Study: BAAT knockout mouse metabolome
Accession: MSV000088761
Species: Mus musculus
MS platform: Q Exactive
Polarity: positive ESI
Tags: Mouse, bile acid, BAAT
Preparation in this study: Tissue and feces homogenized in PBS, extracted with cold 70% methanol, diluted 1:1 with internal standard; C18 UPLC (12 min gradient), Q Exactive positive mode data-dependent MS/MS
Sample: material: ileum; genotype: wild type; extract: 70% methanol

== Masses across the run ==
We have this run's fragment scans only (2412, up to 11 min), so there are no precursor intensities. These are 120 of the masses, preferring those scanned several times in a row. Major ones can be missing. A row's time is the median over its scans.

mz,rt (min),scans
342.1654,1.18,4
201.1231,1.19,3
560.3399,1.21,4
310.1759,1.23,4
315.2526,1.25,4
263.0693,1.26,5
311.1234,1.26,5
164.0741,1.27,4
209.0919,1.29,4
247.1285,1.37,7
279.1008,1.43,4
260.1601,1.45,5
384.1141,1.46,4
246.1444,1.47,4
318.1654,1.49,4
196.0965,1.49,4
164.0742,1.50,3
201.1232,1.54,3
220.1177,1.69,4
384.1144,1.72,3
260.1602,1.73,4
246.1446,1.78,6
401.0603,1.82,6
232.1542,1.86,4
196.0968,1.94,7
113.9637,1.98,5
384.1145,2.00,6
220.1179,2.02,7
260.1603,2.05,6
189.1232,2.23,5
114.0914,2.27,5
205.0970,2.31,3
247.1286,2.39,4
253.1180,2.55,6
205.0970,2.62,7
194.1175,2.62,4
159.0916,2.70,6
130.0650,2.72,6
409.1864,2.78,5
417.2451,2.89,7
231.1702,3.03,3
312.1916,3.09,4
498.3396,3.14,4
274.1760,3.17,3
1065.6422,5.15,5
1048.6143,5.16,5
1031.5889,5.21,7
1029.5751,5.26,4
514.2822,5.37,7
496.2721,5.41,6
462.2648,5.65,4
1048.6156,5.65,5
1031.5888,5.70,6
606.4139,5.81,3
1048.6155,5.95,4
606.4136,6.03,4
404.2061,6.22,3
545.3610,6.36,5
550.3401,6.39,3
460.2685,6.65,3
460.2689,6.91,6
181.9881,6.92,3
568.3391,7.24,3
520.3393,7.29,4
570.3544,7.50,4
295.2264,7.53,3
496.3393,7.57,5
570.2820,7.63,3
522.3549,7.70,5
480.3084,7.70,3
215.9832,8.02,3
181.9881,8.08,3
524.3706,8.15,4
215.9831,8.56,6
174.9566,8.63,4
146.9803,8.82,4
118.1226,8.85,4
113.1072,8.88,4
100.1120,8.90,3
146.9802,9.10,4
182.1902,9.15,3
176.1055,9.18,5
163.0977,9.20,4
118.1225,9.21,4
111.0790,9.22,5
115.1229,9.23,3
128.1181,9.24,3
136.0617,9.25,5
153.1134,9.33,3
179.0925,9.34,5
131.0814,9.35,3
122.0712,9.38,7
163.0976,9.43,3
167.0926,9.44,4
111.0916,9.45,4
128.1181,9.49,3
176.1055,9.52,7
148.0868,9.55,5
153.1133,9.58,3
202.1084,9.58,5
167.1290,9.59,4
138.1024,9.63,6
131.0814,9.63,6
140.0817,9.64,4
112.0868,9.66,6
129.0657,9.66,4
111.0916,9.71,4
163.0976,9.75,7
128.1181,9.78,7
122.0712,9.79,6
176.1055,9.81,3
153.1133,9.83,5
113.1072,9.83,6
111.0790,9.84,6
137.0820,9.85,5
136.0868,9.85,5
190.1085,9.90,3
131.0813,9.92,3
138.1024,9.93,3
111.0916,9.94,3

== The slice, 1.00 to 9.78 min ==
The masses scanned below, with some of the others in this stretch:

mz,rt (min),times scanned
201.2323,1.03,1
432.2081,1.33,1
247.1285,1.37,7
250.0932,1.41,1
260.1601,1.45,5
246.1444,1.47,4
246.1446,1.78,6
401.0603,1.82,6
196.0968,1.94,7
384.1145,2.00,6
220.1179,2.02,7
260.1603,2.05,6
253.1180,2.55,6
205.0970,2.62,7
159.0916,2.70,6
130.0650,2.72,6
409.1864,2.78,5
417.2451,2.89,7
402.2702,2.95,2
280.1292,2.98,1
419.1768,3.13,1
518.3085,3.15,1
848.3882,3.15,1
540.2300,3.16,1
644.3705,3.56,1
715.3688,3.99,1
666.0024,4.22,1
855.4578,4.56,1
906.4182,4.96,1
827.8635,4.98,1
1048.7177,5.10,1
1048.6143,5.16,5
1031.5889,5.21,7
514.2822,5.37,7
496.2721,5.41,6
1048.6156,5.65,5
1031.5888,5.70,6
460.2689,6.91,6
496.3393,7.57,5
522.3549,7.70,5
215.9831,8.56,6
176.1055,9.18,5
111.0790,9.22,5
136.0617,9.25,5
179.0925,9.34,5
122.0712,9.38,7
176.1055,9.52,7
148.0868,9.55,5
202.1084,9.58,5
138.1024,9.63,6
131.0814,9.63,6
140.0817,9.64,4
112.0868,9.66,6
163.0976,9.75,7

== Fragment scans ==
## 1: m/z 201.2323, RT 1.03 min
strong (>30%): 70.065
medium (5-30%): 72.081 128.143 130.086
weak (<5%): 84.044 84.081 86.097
Ion C12H29N2+, likely [M+H]+ of C12H28N2; structure open.
Peak formulas, by exact mass:
  m/z 70.065 C4H8N+
  m/z 72.081 C4H10N+ (C8H19N lost)
  m/z 128.143 C8H18N+ (C4H11N lost)

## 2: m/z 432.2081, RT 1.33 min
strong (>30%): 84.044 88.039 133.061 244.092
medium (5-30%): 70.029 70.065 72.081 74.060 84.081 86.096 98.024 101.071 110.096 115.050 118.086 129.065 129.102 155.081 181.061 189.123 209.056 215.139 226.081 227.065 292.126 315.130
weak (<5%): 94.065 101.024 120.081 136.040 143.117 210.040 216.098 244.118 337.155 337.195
Ion C17H30N5O8+, likely [M+H]+ of C17H29N5O8; structure open. Likely class: Carboxylic acids and derivatives.
Possible structures for C17H29N5O8 [M+H]+ (probability):
  18% CC(NC(=O)C(CCC(N)=O)NC(=O)C(N)CC(=O)O)C(=O)NC(C(=O)O)C(C)C (in silico)
  82% other
Peak formulas, by exact mass:
  m/z 70.029 C3H4NO+
  m/z 70.065 C4H8N+
  m/z 72.081 C4H10N+
  m/z 74.060 C3H8NO+
  m/z 84.044 C4H6NO+
  m/z 84.081 C5H10N+
  m/z 86.096 C5H12N+
  m/z 88.039 C3H6NO2+
  m/z 98.024 C4H4NO2+
  m/z 101.071 C4H9N2O+
  m/z 110.096 C7H12N+
  m/z 115.050 C4H7N2O2+
  m/z 118.086 C5H12NO2+
  m/z 129.065 C5H9N2O2+
  m/z 129.102 C6H13N2O+
  m/z 133.061 C4H9N2O3+
  m/z 143.117 C7H15N2O+
  m/z 155.081 C7H11N2O2+
  m/z 181.061 C8H9N2O3+
  m/z 189.123 C8H17N2O3+
  m/z 209.056 C9H9N2O4+
  m/z 215.139 C10H19N2O3+
  m/z 216.098 C8H14N3O4+
  m/z 226.081 C9H12N3O4+
  m/z 227.065 C9H11N2O5+
  m/z 244.092 C9H14N3O5+ (C8H16N2O3 lost)
  m/z 244.118 C11H18NO5+ (C6H12N4O3 lost)
  m/z 315.130 C12H19N4O6+ (C5H11NO2 lost)

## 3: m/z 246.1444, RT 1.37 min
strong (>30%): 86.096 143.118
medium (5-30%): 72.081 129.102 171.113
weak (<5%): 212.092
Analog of Gly-Ile (CCC(C)C(NC(=O)CN)C(=O)O); mass difference +57.0215, +C2H3NO. Formula C10H19N3O4, [M+H]+. The link is tentative.
Peak formulas, by exact mass:
  m/z 72.081 C4H10N+ (C6H10N2O4 lost)
  m/z 86.096 C5H12N+ (C5H8N2O4 lost)
  m/z 129.102 C6H13N2O+ (C4H7NO3 lost)
  m/z 143.118 C7H15N2O+ (C3H5NO3 lost)
  m/z 171.113 C8H15N2O2+ (C2H5NO2 lost)

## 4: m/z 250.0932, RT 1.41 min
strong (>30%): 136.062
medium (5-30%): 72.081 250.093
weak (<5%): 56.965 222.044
Best ion formula, uncertain: C10H12N5O3+.
Possible structures for C10H11N5O3 [M+H]+ (probability):
  11% Nc1ncnc2c1ncn2C1OC(CO)C2OC21
  11% Nc1ncnc2c1ncn2C1OC(CO)=CC1O
  6% Nc1ncnc2c1ncn2C1C=C(O)C(CO)O1 (in silico)
  72% other
Peak formulas, by exact mass:
  m/z 136.062 C5H6N5+ (C5H6O3 lost)
  m/z 250.093 C10H12N5O3+ precursor

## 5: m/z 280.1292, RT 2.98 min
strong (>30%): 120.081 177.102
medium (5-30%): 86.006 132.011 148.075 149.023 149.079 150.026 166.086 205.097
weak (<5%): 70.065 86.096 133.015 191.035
Ion C13H18N3O4+, likely [M+H]+ of C13H17N3O4; structure open.
Possible structures for C13H17N3O4 [M+H]+ (probability):
  16% Gly-Phe-Gly, NCC(=O)NC(Cc1ccccc1)C(=O)NCC(=O)O
  7% Gly-Gly-Phe, NCC(=O)NCC(=O)NC(Cc1ccccc1)C(=O)O
  6% Phe-Gly-Gly, NC(Cc1ccccc1)C(=O)NCC(=O)NCC(=O)O
  71% other
Peak formulas, by exact mass:
  m/z 120.081 C8H10N+ (C5H8N2O4 lost)
  m/z 148.075 C9H10NO+ (C4H8N2O3 lost)
  m/z 149.023 C8H5O3+ (C5H13N3O lost)
  m/z 166.086 C9H12NO2+ (C4H6N2O2 lost)
  m/z 177.102 C10H13N2O+ (C3H5NO3 lost)
  m/z 205.097 C11H13N2O2+ (C2H5NO2 lost)

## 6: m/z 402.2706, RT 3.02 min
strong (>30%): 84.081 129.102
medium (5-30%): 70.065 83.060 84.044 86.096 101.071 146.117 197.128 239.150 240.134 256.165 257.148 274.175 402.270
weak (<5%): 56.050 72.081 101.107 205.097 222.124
Ion C18H36N5O5+, likely [M+H]+ of C18H35N5O5; structure open. Likely class: Polypeptides.
Peak formulas, by exact mass:
  m/z 70.065 C4H8N+
  m/z 72.081 C4H10N+
  m/z 83.060 C4H7N2+
  m/z 84.044 C4H6NO+
  m/z 84.081 C5H10N+
  m/z 86.096 C5H12N+
  m/z 101.071 C4H9N2O+
  m/z 129.102 C6H13N2O+
  m/z 146.117 C7H16NO2+
  m/z 197.128 C10H17N2O2+
  m/z 239.150 C11H19N4O2+ (C7H17NO3 lost)
  m/z 240.134 C11H18N3O3+ (C7H18N2O2 lost)
  m/z 256.165 C12H22N3O3+ (C6H14N2O2 lost)
  m/z 274.175 C12H24N3O4+ (C6H12N2O lost)
  m/z 402.270 C18H36N5O5+ precursor

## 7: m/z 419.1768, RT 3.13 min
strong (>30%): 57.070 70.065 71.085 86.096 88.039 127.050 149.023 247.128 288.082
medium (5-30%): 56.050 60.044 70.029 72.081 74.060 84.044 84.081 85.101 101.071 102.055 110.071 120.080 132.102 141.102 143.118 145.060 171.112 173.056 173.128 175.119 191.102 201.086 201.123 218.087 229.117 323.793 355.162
Ion C16H27N4O9+, likely [M+H]+ of C16H26N4O9; structure open.
Peak formulas, by exact mass:
  m/z 56.050 C3H6N+
  m/z 57.070 C4H9+
  m/z 60.044 C2H6NO+
  m/z 70.029 C3H4NO+
  m/z 70.065 C4H8N+
  m/z 71.085 C5H11+
  m/z 72.081 C4H10N+
  m/z 74.060 C3H8NO+
  m/z 84.044 C4H6NO+
  m/z 84.081 C5H10N+
  m/z 85.101 C6H13+
  m/z 86.096 C5H12N+
  m/z 88.039 C3H6NO2+
  m/z 101.071 C4H9N2O+
  m/z 102.055 C4H8NO2+
  m/z 110.071 C5H8N3+
  m/z 120.080 C8H10N+
  m/z 127.050 C5H7N2O2+
  m/z 132.102 C6H14NO2+
  m/z 141.102 C7H13N2O+
  m/z 143.118 C7H15N2O+
  m/z 145.060 C5H9N2O3+
  m/z 149.023 C8H5O3+
  m/z 171.112 C8H15N2O2+
  m/z 173.056 C6H9N2O4+
  m/z 173.128 C8H17N2O2+
  m/z 175.119 C6H15N4O2+
  m/z 191.102 C7H15N2O4+
  m/z 201.086 C8H13N2O4+
  m/z 201.123 C9H17N2O3+
  m/z 247.128 C10H19N2O5+ (C6H8N2O4 lost)
  m/z 288.082 C10H14N3O7+ (C6H13NO2 lost)

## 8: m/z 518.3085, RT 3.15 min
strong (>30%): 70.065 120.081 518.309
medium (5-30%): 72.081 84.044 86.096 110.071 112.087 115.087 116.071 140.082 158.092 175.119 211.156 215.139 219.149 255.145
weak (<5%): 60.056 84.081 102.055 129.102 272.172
Composition C25H40N7O5+; not identified further.
Peak formulas, by exact mass:
  m/z 70.065 C4H8N+
  m/z 72.081 C4H10N+
  m/z 84.044 C4H6NO+
  m/z 86.096 C5H12N+
  m/z 102.055 C4H8NO2+
  m/z 110.071 C5H8N3+
  m/z 112.087 C5H10N3+
  m/z 115.087 C5H11N2O+
  m/z 116.071 C5H10NO2+
  m/z 120.081 C8H10N+
  m/z 129.102 C6H13N2O+
  m/z 140.082 C6H10N3O+
  m/z 158.092 C6H12N3O2+
  m/z 175.119 C6H15N4O2+
  m/z 211.156 C10H19N4O+
  m/z 215.139 C10H19N2O3+
  m/z 219.149 C13H19N2O+
  m/z 255.145 C11H19N4O3+
  m/z 518.309 C25H40N7O5+ precursor

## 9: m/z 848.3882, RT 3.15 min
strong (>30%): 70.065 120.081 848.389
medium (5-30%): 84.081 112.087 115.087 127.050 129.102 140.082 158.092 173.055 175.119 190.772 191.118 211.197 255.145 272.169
Composition C36H54N11O13+; not identified further.
Peak formulas, by exact mass:
  m/z 70.065 C4H8N+
  m/z 84.081 C5H10N+
  m/z 112.087 C5H10N3+
  m/z 115.087 C5H11N2O+
  m/z 120.081 C8H10N+
  m/z 127.050 C5H7N2O2+
  m/z 129.102 C6H13N2O+
  m/z 140.082 C6H10N3O+
  m/z 158.092 C6H12N3O2+
  m/z 173.055 C6H9N2O4+
  m/z 175.119 C6H15N4O2+
  m/z 191.118 C11H15N2O+
  m/z 848.389 C36H54N11O13+ precursor

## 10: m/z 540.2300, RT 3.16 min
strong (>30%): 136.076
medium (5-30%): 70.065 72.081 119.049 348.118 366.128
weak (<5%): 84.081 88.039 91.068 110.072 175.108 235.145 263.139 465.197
Ion C23H34N5O10+, likely [M+H]+ of C23H33N5O10; structure open.
Peak formulas, by exact mass:
  m/z 70.065 C4H8N+
  m/z 72.081 C4H10N+
  m/z 84.081 C5H10N+
  m/z 88.039 C3H6NO2+
  m/z 110.072 C5H8N3+
  m/z 119.049 C8H7O+
  m/z 136.076 C8H10NO+
  m/z 263.139 C14H19N2O3+
  m/z 348.118 C16H18N3O6+ (C7H16N2O4 lost)
  m/z 366.128 C16H20N3O7+ (C7H14N2O3 lost)

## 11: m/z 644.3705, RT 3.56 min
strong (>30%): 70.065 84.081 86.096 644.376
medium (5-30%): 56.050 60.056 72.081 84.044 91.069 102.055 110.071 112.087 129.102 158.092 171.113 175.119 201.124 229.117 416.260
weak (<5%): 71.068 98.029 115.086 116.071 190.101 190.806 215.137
Small ions: 171.113 C8H15N2O2+, 158.092 C6H12N3O2+, 129.102 C6H13N2O+, 112.087 C5H10N3+, 110.071 C5H8N3+, 102.055 C4H8NO2+, 86.096 C5H12N+, 84.081 C5H10N+, 84.044 C4H6NO+, 72.081 C4H10N+, 70.065 C4H8N+, 56.050 C3H6N+. Often a marker: 86.096 (leucine or isoleucine immonium), 84.081 (lysine or pipecolate immonium), 84.044 (glutamate or glutamine fragment); isomers are possible.

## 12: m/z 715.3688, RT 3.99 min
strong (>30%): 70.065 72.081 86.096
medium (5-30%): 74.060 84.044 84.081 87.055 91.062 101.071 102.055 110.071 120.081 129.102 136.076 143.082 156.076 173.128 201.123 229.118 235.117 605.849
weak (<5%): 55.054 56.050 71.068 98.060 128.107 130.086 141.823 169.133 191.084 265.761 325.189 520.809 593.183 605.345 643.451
Small ions: 173.128 C8H17N2O2+, 156.076 C6H10N3O2+, 143.082 C6H11N2O2+, 136.076 C8H10NO+, 129.102 C6H13N2O+, 120.081 C8H10N+, 110.071 C5H8N3+, 102.055 C4H8NO2+, 101.071 C4H9N2O+, 87.055 C3H7N2O+, 86.096 C5H12N+, 84.081 C5H10N+, 84.044 C4H6NO+, 74.060 C3H8NO+, 72.081 C4H10N+, 70.065 C4H8N+. Often a marker: 136.076 (tyrosine immonium), 110.071 (histidine immonium), 86.096 (leucine or isoleucine immonium); isomers are possible. Candidate ion formulas, none certain: C40H51N4O8+, score 0.09.

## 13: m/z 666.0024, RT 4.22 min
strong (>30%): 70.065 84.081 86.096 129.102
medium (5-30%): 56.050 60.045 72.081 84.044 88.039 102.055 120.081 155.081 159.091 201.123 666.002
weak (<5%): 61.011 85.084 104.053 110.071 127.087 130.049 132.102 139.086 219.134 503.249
Small ions: 159.091 C10H11N2+, 155.081 C7H11N2O2+, 129.102 C6H13N2O+, 120.081 C8H10N+, 102.055 C4H8NO2+, 88.039 C3H6NO2+, 86.096 C5H12N+, 84.081 C5H10N+, 84.044 C4H6NO+, 72.081 C4H10N+, 70.065 C4H8N+, 60.045 C2H6NO+, 56.050 C3H6N+. Often a marker: 86.096 (leucine or isoleucine immonium), 84.081 (lysine or pipecolate immonium), 84.044 (glutamate or glutamine fragment); isomers are possible.

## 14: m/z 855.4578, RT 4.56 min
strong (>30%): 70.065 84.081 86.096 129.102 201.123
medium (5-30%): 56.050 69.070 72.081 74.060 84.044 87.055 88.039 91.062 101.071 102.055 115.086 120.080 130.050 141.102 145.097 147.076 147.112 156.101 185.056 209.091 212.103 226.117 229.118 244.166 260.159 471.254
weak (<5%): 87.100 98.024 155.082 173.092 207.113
Best ion formula, uncertain: C40H64N8NaO11+. This ion alone may not settle the call.
Peak formulas, by exact mass:
  m/z 56.050 C3H6N+
  m/z 69.070 C5H9+
  m/z 70.065 C4H8N+
  m/z 72.081 C4H10N+
  m/z 74.060 C3H8NO+
  m/z 84.044 C4H6NO+
  m/z 84.081 C5H10N+
  m/z 86.096 C5H12N+
  m/z 87.055 C3H7N2O+
  m/z 88.039 C3H6NO2+
  m/z 98.024 C4H4NO2+
  m/z 101.071 C4H9N2O+
  m/z 102.055 C4H8NO2+
  m/z 115.086 C5H11N2O+
  m/z 120.080 C8H10N+
  m/z 129.102 C6H13N2O+
  m/z 130.050 C5H8NO3+
  m/z 141.102 C7H13N2O+
  m/z 145.097 C6H13N2O2+
  m/z 147.076 C5H11N2O3+
  m/z 147.112 C6H15N2O2+
  m/z 155.082 C7H11N2O2+
  m/z 156.101 C8H14NO2+
  m/z 173.092 C7H13N2O3+
  m/z 201.123 C9H17N2O3+
  m/z 207.113 C11H15N2O2+
  m/z 209.091 C10H13N2O3+
  m/z 212.103 C9H14N3O3+
  m/z 244.166 C11H22N3O3+
  m/z 260.159 C10H19N7Na+

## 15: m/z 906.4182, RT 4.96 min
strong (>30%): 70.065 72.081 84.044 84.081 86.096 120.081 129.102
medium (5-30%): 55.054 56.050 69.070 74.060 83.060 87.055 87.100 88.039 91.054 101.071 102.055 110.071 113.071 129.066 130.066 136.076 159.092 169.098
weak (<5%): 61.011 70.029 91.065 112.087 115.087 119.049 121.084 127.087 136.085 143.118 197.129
Small ions: 159.092 C10H11N2+, 136.076 C8H10NO+, 129.102 C6H13N2O+, 129.066 C5H9N2O2+, 120.081 C8H10N+, 113.071 C5H9N2O+, 110.071 C5H8N3+, 102.055 C4H8NO2+, 101.071 C4H9N2O+, 91.054 C7H7+, 88.039 C3H6NO2+, 87.055 C3H7N2O+, 86.096 C5H12N+, 84.081 C5H10N+, 84.044 C4H6NO+, 83.060 C4H7N2+, 74.060 C3H8NO+, 72.081 C4H10N+, 70.065 C4H8N+, 69.070 C5H9+, 56.050 C3H6N+, 55.054 C4H7+. Often a marker: 136.076 (tyrosine immonium), 120.081 (phenylalanine immonium), 110.071 (histidine immonium); isomers are possible.

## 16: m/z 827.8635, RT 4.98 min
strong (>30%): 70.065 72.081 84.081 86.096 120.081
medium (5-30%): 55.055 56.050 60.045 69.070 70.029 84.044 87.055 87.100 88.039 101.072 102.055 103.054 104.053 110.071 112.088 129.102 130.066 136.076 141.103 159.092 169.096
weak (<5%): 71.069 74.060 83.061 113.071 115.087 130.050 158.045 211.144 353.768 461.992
Small ions: 136.076 C8H10NO+, 129.102 C6H13N2O+, 120.081 C8H10N+, 110.071 C5H8N3+, 103.054 C8H7+, 102.055 C4H8NO2+, 88.039 C3H6NO2+, 87.055 C3H7N2O+, 86.096 C5H12N+, 84.081 C5H10N+, 84.044 C4H6NO+, 72.081 C4H10N+, 70.065 C4H8N+, 70.029 C3H4NO+, 69.070 C5H9+, 60.045 C2H6NO+, 56.050 C3H6N+, 55.055 C4H7+. Often a marker: 136.076 (tyrosine immonium), 120.081 (phenylalanine immonium), 110.071 (histidine immonium); isomers are possible.

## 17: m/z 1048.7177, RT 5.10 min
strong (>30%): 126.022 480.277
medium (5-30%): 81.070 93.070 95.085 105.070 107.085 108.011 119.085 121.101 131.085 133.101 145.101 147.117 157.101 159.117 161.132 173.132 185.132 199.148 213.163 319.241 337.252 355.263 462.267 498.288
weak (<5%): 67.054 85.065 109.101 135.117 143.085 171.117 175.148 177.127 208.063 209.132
Small ions: 173.132 C13H17+, 161.132 C12H17+, 159.117 C12H15+, 157.101 C12H13+, 147.117 C11H15+, 145.101 C11H13+, 133.101 C10H13+, 131.085 C10H11+, 121.101 C9H13+, 119.085 C9H11+, 107.085 C8H11+, 105.070 C8H9+, 95.085 C7H11+, 93.070 C7H9+, 81.070 C6H9+.

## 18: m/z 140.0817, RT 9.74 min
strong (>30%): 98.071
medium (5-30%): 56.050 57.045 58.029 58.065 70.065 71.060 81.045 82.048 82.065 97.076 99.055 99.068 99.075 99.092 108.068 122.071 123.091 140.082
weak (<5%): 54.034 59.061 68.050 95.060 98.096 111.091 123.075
Composition C6H10N3O+; not identified further. A better scan would help confirm this.
Peak formulas, by exact mass:
  m/z 56.050 C3H6N+ (C3H4N2O lost)
  m/z 57.045 C2H5N2+ (C4H5NO lost)
  m/z 58.029 C2H4NO+ (C4H6N2 lost)
  m/z 58.065 C3H8N+ (C3H2N2O lost)
  m/z 68.050 C4H6N+ (C2H4N2O lost)
  m/z 70.065 C4H8N+ (C2H2N2O lost)
  m/z 71.060 C3H7N2+ (C3H3NO lost)
  m/z 81.045 C4H5N2+ (C2H5NO lost)
  m/z 82.065 C5H8N+ (CH2N2O lost)
  m/z 97.076 C5H9N2+ (HNCO lost)
  m/z 98.071 C4H8N3+ (C2H2O lost)
  m/z 99.055 C4H7N2O+ (C2H3N lost)
  m/z 122.071 C6H8N3+ (H2O lost)
  m/z 140.082 C6H10N3O+ precursor

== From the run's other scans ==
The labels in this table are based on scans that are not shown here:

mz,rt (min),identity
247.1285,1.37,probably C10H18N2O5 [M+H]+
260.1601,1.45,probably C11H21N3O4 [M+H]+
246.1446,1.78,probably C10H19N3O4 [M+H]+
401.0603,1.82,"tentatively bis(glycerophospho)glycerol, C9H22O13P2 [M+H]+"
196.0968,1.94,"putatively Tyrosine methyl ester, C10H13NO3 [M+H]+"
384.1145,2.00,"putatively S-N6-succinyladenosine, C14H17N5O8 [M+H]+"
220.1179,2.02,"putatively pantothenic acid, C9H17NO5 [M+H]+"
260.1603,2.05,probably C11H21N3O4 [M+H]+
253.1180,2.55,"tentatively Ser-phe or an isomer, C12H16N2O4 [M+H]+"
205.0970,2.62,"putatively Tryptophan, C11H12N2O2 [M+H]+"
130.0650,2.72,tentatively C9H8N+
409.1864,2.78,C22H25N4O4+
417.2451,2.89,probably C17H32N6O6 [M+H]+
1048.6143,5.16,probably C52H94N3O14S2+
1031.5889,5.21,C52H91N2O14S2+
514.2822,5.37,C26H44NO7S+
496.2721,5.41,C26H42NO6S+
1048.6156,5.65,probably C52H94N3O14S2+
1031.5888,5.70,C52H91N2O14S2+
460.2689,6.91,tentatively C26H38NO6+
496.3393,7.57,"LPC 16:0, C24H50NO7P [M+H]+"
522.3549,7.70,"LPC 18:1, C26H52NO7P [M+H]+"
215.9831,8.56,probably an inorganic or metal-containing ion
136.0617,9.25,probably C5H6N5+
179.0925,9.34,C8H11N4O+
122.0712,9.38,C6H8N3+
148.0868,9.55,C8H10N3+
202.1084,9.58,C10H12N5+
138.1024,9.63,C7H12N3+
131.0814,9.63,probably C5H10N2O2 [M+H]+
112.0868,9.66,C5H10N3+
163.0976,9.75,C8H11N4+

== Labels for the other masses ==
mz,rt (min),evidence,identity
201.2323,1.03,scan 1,probably C12H28N2 [M+H]+
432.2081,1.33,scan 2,probably C17H29N5O8 [M+H]+
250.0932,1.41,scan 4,tentatively C10H12N5O3+
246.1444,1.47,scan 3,probably C10H19N3O4 [M+H]+
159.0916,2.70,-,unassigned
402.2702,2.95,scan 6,probably C18H35N5O5 [M+H]+
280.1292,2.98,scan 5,probably C13H17N3O4 [M+H]+
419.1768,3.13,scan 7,probably C16H26N4O9 [M+H]+
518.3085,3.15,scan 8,C25H40N7O5+
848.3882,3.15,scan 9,C36H54N11O13+
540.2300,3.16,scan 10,probably C23H33N5O10 [M+H]+
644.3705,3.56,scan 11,unassigned
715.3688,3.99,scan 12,unassigned
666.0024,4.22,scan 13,unassigned
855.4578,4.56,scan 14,tentatively C40H64N8NaO11+
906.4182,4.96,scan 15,unassigned
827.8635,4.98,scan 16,unassigned
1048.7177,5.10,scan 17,unassigned
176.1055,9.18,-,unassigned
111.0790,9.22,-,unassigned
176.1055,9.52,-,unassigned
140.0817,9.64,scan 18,probably C6H10N3O+